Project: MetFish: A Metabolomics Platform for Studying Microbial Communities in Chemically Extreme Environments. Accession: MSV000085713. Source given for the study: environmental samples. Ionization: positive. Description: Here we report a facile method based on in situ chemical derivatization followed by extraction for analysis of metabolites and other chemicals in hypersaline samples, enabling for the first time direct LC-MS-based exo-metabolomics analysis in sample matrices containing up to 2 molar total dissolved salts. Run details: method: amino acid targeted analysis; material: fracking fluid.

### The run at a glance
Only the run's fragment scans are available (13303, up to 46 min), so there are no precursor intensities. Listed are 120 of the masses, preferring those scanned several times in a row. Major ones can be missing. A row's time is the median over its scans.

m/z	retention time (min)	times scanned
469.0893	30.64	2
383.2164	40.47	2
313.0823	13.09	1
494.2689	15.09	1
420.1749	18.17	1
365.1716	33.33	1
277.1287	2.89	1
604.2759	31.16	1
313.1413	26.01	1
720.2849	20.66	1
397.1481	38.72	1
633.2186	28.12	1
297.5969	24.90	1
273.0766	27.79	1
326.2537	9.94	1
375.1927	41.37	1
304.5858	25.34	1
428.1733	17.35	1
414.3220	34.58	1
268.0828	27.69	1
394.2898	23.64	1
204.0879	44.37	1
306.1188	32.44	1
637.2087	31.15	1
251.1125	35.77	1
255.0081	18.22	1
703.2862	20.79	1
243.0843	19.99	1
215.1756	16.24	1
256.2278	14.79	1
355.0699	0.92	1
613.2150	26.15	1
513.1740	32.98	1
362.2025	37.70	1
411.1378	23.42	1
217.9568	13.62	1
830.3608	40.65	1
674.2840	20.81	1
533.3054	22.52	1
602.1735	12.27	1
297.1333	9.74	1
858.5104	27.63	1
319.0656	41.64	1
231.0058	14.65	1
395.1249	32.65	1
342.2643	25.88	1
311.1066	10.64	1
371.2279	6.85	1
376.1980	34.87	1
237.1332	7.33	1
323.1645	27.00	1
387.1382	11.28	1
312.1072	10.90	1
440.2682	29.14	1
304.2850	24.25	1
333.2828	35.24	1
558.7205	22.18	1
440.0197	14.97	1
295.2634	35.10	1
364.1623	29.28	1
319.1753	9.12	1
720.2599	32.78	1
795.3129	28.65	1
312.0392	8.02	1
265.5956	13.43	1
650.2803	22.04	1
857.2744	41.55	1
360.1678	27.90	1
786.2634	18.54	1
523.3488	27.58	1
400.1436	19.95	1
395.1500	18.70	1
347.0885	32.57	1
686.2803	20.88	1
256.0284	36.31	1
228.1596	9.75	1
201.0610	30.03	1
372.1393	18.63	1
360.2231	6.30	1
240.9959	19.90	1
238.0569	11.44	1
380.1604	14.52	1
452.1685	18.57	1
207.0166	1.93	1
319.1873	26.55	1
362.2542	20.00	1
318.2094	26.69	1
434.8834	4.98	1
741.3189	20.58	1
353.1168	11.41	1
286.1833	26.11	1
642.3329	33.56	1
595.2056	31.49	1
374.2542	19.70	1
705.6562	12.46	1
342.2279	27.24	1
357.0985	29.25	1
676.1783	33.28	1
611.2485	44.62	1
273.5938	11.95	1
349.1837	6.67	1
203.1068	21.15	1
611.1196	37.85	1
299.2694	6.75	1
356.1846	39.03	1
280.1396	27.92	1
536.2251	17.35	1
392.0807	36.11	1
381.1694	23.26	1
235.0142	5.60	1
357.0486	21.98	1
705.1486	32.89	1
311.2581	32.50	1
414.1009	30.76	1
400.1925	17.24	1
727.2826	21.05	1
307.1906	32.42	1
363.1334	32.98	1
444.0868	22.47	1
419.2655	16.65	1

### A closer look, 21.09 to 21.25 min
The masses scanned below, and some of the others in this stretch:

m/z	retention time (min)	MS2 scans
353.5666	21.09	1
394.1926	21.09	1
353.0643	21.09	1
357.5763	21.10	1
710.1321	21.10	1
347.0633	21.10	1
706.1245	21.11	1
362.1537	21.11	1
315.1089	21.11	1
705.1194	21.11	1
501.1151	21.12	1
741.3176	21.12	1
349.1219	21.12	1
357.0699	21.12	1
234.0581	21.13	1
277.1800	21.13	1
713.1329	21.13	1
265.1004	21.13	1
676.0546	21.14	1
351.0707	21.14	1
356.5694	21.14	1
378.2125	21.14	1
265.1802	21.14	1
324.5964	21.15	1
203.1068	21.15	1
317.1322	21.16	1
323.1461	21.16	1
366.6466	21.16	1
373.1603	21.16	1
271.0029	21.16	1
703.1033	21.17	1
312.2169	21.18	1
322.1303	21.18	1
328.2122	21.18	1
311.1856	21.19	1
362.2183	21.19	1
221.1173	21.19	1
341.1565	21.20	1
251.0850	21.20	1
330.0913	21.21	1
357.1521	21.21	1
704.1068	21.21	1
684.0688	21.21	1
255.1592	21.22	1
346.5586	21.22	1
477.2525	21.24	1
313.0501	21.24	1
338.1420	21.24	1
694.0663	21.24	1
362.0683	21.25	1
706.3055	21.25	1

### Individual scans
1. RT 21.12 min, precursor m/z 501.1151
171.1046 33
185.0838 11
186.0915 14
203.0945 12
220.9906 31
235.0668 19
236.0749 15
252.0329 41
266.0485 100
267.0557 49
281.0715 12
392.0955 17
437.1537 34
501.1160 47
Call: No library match. Formula candidates: C27H22ClN4O2S+, score 0.15.

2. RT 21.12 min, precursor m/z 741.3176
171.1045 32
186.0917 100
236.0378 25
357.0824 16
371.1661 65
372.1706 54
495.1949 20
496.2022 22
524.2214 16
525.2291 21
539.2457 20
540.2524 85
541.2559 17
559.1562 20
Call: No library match. No formula scored well.

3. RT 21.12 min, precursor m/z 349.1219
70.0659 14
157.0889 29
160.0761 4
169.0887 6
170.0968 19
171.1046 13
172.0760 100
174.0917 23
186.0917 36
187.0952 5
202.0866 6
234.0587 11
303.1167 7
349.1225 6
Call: [M+H]+ of C17H20N2O4S; a weak lead is CN(C)c1cccc2c(S(=O)(=O)N3CCCC3C(=O)O)cccc12 or something close to it. Confidence 0.52.
Ranked candidates for C17H20N2O4S [M+H]+:
- CN(C)c1cccc2c(S(=O)(=O)N3CCCC3C(=O)O)cccc12, p=0.34
- not listed, p=0.66
Peak assignments:
- 70.0659 = C4H8N+
- 157.0889 = C11H11N+•
- 172.0760 = C11H10NO+
- 186.0917 = C12H12NO+
- 202.0866 = C12H12NO2+
- 234.0587 = C12H12NO2S+
- 303.1167 = C16H19N2O2S+ loss of CH2O2
- 349.1225 = C17H21N2O4S+ (precursor)

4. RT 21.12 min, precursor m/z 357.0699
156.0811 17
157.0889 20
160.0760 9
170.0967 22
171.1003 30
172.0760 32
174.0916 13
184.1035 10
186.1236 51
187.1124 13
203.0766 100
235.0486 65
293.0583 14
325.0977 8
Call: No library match. No formula scored well. Low-mass fragments fit 156.0811 C11H10N+.

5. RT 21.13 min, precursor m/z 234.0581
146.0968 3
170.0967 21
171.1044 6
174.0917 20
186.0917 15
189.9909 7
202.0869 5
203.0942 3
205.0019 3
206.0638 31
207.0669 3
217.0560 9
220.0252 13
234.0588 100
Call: Best ion formula, uncertain: C12H12NO2S+. Confidence 0.84.
Peak assignments:
- 146.0968 = C10H12N+ loss of C2O2S
- 186.0917 = C12H12NO+ loss of OS
- 202.0869 = C12H12NO2+ loss of S
- 206.0638 = C11H12NOS+ loss of CO
- 217.0560 = C12H11NOS+•
- 234.0588 = C12H12NO2S+ (precursor)

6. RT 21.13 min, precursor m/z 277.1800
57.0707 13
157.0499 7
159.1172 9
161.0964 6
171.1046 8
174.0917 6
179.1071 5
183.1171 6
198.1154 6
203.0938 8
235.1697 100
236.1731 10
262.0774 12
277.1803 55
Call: Ion C17H25O3+, likely [M+H]+ of C17H24O3; structure open. Confidence 0.83.
Ranked candidates for C17H24O3 [M+H]+:
- (2,6-ditert-butyl-4-formylphenyl) acetate, CC(=O)Oc1c(C(C)(C)C)cc(C=O)cc1C(C)(C)C, p=0.05
- (3,6-ditert-butyl-2-formylphenyl) acetate, CC(=O)Oc1c(C(C)(C)C)ccc(C(C)(C)C)c1C=O, p=0.04
- C=C1C(C2C(CCC(C)=O)C2(C)C)=CCC1OC(C)=O, p=0.04
- not listed, p=0.87
Peak assignments:
- 57.0707 = C4H9+
- 159.1172 = C12H15+
- 161.0964 = C11H13O+
- 179.1071 = C11H15O2+ loss of C6H10O
- 183.1171 = C14H15+
- 235.1697 = C15H23O2+ loss of C2H2O
- 277.1803 = C17H25O3+ (precursor)

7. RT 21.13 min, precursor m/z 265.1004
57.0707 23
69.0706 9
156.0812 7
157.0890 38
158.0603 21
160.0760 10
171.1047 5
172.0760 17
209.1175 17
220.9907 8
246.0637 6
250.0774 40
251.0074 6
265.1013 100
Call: Ion C13H17N2O2S+, likely [M+H]+ of C13H16N2O2S; structure open. Confidence 0.92.
Peak assignments:
- 57.0707 = C4H9+
- 69.0706 = C5H9+
- 156.0812 = C11H10N+
- 157.0890 = C11H11N+•
- 158.0603 = C10H8NO+
- 160.0760 = C10H10NO+
- 172.0760 = C11H10NO+ loss of C2H7NOS
- 250.0774 = C12H14N2O2S+•
- 265.1013 = C13H17N2O2S+ (precursor)

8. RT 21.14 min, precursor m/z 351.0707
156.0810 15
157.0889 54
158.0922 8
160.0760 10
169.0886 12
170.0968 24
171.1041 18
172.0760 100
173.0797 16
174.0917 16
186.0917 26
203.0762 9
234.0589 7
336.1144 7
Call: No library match. No formula scored well.

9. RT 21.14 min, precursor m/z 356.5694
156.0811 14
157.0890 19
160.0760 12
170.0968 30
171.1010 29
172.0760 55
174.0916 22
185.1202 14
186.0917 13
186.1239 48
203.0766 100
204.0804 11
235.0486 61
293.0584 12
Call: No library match. No formula scored well. Low-mass fragments fit 156.0811 C11H10N+.

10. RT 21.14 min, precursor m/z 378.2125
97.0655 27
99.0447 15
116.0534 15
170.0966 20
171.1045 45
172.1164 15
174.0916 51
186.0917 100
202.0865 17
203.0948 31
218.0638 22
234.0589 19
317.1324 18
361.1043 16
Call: Best ion formula, uncertain: C17H32NO8+. A better scan would help confirm this. Confidence 0.88.
Peak assignments:
- 97.0655 = C6H9O+
- 99.0447 = C5H7O2+
- 186.0917 = C12H12NO+
- 202.0865 = C12H12NO2+
- 203.0948 = C12H13NO2+•

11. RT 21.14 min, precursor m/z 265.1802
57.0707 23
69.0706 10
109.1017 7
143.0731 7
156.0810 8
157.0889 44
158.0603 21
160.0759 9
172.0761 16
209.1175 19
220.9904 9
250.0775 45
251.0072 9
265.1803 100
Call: Best ion formula, uncertain: C16H25O3+. The call may need more than this one scan.

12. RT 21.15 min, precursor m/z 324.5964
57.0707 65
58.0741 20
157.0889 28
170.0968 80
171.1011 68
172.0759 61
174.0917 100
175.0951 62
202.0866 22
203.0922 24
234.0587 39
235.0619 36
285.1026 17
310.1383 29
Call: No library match. No formula scored well. Low-mass fragments fit 57.0707 C4H9+.

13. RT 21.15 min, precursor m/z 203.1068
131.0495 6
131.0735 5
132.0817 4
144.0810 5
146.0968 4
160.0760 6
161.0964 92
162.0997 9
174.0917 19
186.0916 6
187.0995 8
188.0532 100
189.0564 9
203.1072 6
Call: Best ion formula, uncertain: C13H15O2+. May be an in-source fragment.

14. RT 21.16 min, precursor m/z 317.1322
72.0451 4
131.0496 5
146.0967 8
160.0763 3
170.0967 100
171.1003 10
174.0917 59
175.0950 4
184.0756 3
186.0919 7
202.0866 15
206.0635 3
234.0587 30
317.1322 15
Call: Ion C17H21N2O2S+, likely [M+H]+ of C17H20N2O2S; structure open. Confidence 0.76.
Peak assignments:
- 72.0451 = C3H6NO+
- 131.0496 = C9H7O+
- 146.0967 = C10H12N+
- 186.0919 = C12H12NO+
- 202.0866 = C12H12NO2+
- 234.0587 = C12H12NO2S+ loss of C5H9N
- 317.1322 = C17H21N2O2S+ (precursor)

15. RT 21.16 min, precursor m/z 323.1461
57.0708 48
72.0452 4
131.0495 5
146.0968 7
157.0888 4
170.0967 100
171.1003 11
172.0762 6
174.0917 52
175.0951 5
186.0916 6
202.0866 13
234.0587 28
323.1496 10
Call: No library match. No formula scored well. Low-mass fragments fit 57.0708 C4H9+.

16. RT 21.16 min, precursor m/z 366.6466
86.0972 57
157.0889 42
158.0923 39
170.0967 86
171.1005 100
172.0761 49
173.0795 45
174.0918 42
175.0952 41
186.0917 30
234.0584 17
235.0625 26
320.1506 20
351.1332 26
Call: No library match. No formula scored well. Low-mass fragments fit 86.0972 C5H12N+.

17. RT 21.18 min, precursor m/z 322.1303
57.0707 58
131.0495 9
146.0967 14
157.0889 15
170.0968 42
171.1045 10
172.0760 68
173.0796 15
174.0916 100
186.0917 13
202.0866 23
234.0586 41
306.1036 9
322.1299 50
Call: Best ion formula, uncertain: C17H16N5O2+. Confidence 0.56.
Peak assignments:
- 57.0707 = C4H9+
- 131.0495 = C9H7O+
- 146.0967 = C10H12N+
- 157.0889 = C11H11N+•
- 172.0760 = C11H10NO+
- 186.0917 = C12H12NO+
- 202.0866 = C12H12NO2+
- 322.1299 = C17H16N5O2+ (precursor)

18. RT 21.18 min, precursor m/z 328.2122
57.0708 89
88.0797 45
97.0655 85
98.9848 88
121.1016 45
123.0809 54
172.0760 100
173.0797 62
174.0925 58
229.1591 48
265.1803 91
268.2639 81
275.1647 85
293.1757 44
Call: Best ion formula, uncertain: C17H30NO5+. Confidence 0.87.
Peak assignments:
- 57.0708 = C4H9+
- 97.0655 = C6H9O+
- 121.1016 = C9H13+
- 123.0809 = C8H11O+
- 172.0760 = C11H10NO+
- 229.1591 = C16H21O+
- 265.1803 = C16H25O3+ loss of CH5NO2
- 275.1647 = C17H23O3+ loss of 2 H2O + NH3
- 293.1757 = C17H25O4+ loss of H2O + NH3

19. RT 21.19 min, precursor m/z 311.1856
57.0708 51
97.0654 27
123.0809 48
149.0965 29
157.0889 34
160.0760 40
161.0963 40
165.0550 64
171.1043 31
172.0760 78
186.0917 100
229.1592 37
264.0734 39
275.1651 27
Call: Best ion formula, uncertain: C17H27O5+.

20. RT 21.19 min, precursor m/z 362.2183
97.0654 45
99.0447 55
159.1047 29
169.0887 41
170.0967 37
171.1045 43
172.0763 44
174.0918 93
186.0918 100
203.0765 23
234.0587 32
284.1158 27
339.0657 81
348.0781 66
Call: Best ion formula, uncertain: C17H32NO7+. A better scan would help confirm this. Confidence 0.82.
Peak assignments:
- 97.0654 = C6H9O+
- 99.0447 = C5H7O2+
- 159.1047 = C11H13N+•
- 169.0887 = C12H11N+•
- 172.0763 = C11H10NO+
- 186.0918 = C12H12NO+

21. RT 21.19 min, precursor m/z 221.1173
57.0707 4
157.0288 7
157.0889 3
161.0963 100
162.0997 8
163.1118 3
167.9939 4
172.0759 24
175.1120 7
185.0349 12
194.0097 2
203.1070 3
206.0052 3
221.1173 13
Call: Best ion formula, uncertain: C13H17O3+. The call may need more than this one scan. Confidence 0.84.
Peak assignments:
- 161.0963 = C11H13O+ loss of C2H4O2
- 175.1120 = C12H15O+ loss of CH2O2
- 221.1173 = C13H17O3+ (precursor)

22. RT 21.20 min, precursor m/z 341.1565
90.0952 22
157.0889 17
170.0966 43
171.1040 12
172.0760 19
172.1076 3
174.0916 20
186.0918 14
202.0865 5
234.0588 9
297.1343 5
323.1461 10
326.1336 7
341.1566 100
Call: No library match. No formula scored well. Neutral losses: H2O to 323.1461.

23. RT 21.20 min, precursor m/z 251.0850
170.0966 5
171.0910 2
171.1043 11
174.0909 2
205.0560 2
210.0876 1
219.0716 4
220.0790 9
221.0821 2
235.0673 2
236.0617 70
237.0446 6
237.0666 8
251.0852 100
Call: Dansylamide, CN(C)c1cccc2c(S(N)(=O)=O)cccc12 or a close isomer (C12H14N2O2S, [M+H]+). Confidence 0.98. Likely class: Naphthalenes.
Ranked candidates for C12H14N2O2S [M+H]+:
- Dansylamide, CN(C)c1cccc2c(S(N)(=O)=O)cccc12, p=0.37
- not listed, p=0.63
Peak assignments:
- 236.0617 = C11H12N2O2S+•
- 251.0852 = C12H15N2O2S+ (precursor)

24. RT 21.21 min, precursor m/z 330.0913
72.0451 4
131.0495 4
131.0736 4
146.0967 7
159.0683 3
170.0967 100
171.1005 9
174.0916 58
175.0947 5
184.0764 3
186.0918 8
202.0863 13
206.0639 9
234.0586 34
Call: Ion C16H16N3O3S+, likely [M+H]+ of C16H15N3O3S; structure open. Confidence 0.87. Likely class: Naphthalenes.
Peak assignments:
- 72.0451 = C3H6NO+
- 131.0495 = C9H7O+
- 146.0967 = C10H12N+
- 186.0918 = C12H12NO+
- 202.0863 = C12H12NO2+
- 206.0639 = C11H12NOS+
- 234.0586 = C12H12NO2S+ loss of C4H4N2O

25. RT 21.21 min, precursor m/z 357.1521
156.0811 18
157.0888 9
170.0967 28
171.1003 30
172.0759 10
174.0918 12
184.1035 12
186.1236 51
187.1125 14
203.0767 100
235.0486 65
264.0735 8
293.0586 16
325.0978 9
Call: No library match. No formula scored well. Low-mass fragments fit 156.0811 C11H10N+.

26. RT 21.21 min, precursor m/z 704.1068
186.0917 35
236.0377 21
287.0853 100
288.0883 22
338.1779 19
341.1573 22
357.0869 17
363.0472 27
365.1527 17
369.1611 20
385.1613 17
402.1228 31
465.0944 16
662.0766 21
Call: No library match. Formula candidates: C26H30N3O16S2+, score 0.08.

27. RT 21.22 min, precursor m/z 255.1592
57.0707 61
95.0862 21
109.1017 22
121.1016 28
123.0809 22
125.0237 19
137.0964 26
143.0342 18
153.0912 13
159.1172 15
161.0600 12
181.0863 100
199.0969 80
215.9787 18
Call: Ion C14H23O4+, likely [M+H]+ of C14H22O4; structure open. Confidence 0.94.
Ranked candidates for C14H22O4 [M+H]+:
- ditert-butyl (2Z,4E)-hexa-2,4-dienedioate, CC(C)(C)OC(=O)C=CC=CC(=O)OC(C)(C)C, p=0.20
- CC(C)COC(=O)C=CC=CC(=O)OCC(C)C (in silico), p=0.11
- dibutyl 2,3-dimethylidenebutanedioate, C=C(C(=C)C(=O)OCCCC)C(=O)OCCCC, p=0.06
- dibutyl (2E,4E)-hexa-2,4-dienedioate, CCCCOC(=O)C=CC=CC(=O)OCCCC, p=0.04
- not listed, p=0.59
Peak assignments:
- 57.0707 = C4H9+
- 95.0862 = C7H11+
- 109.1017 = C8H13+
- 121.1016 = C9H13+
- 123.0809 = C8H11O+
- 125.0237 = C6H5O3+
- 137.0964 = C9H13O+
- 143.0342 = C6H7O4+
- 153.0912 = C9H13O2+
- 159.1172 = C12H15+
- 181.0863 = C10H13O3+ loss of C4H10O
- 199.0969 = C10H15O4+ loss of C4H8

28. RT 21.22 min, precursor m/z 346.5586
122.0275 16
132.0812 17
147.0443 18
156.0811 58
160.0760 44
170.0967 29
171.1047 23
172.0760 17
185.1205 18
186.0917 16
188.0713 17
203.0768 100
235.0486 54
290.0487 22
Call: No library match. No formula scored well. Low-mass fragments fit 132.0812 C9H10N+.

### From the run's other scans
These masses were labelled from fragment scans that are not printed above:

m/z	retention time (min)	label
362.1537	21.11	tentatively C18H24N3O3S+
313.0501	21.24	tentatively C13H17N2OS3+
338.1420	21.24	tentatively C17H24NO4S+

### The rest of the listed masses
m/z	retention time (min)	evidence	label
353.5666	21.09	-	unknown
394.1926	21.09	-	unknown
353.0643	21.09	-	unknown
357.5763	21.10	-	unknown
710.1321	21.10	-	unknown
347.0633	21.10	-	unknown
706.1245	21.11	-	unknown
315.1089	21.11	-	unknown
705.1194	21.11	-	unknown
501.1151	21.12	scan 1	unknown
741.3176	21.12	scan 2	unknown
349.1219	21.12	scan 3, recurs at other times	tentatively CN(C)c1cccc2c(S(=O)(=O)N3CCCC3C(=O)O)cccc12 or an isomer, C17H20N2O4S [M+H]+ (perhaps background, or a peak's tail)
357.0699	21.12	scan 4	unknown
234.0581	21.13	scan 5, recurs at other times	tentatively C12H12NO2S+ (perhaps background, or a peak's tail)
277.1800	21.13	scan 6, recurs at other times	probably C17H24O3 [M+H]+ (perhaps background, or a peak's tail)
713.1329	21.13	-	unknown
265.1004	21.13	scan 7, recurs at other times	probably C13H16N2O2S [M+H]+ (perhaps background, or a peak's tail)
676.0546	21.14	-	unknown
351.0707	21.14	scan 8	unknown
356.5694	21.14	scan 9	unknown
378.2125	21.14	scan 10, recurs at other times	tentatively C17H32NO8+ (perhaps background, or a peak's tail)
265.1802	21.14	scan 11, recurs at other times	tentatively C16H25O3+ (perhaps background, or a peak's tail)
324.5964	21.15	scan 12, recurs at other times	unknown (perhaps background, or a peak's tail)
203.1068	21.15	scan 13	tentatively C13H15O2+
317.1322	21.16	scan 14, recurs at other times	probably C17H20N2O2S [M+H]+ (perhaps background, or a peak's tail)
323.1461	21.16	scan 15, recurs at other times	unknown (perhaps background, or a peak's tail)
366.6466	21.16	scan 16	unknown
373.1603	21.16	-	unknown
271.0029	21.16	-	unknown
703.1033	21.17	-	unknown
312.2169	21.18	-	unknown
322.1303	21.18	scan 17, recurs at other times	tentatively C17H16N5O2+ (perhaps background, or a peak's tail)
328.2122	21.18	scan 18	tentatively C17H30NO5+
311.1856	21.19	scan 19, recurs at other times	tentatively C17H27O5+ (perhaps background, or a peak's tail)
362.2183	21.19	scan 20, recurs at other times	tentatively C17H32NO7+ (perhaps background, or a peak's tail)
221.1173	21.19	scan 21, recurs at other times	tentatively C13H17O3+ (perhaps background, or a peak's tail)
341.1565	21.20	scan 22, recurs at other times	unknown (perhaps background, or a peak's tail)
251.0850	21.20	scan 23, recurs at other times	Dansylamide or an isomer, C12H14N2O2S [M+H]+ (perhaps background, or a peak's tail)
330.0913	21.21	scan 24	probably C16H15N3O3S [M+H]+
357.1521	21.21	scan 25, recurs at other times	unknown (perhaps background, or a peak's tail)
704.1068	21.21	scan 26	unknown
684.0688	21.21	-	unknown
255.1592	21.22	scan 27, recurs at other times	probably C14H22O4 [M+H]+ (perhaps background, or a peak's tail)
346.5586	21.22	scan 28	unknown
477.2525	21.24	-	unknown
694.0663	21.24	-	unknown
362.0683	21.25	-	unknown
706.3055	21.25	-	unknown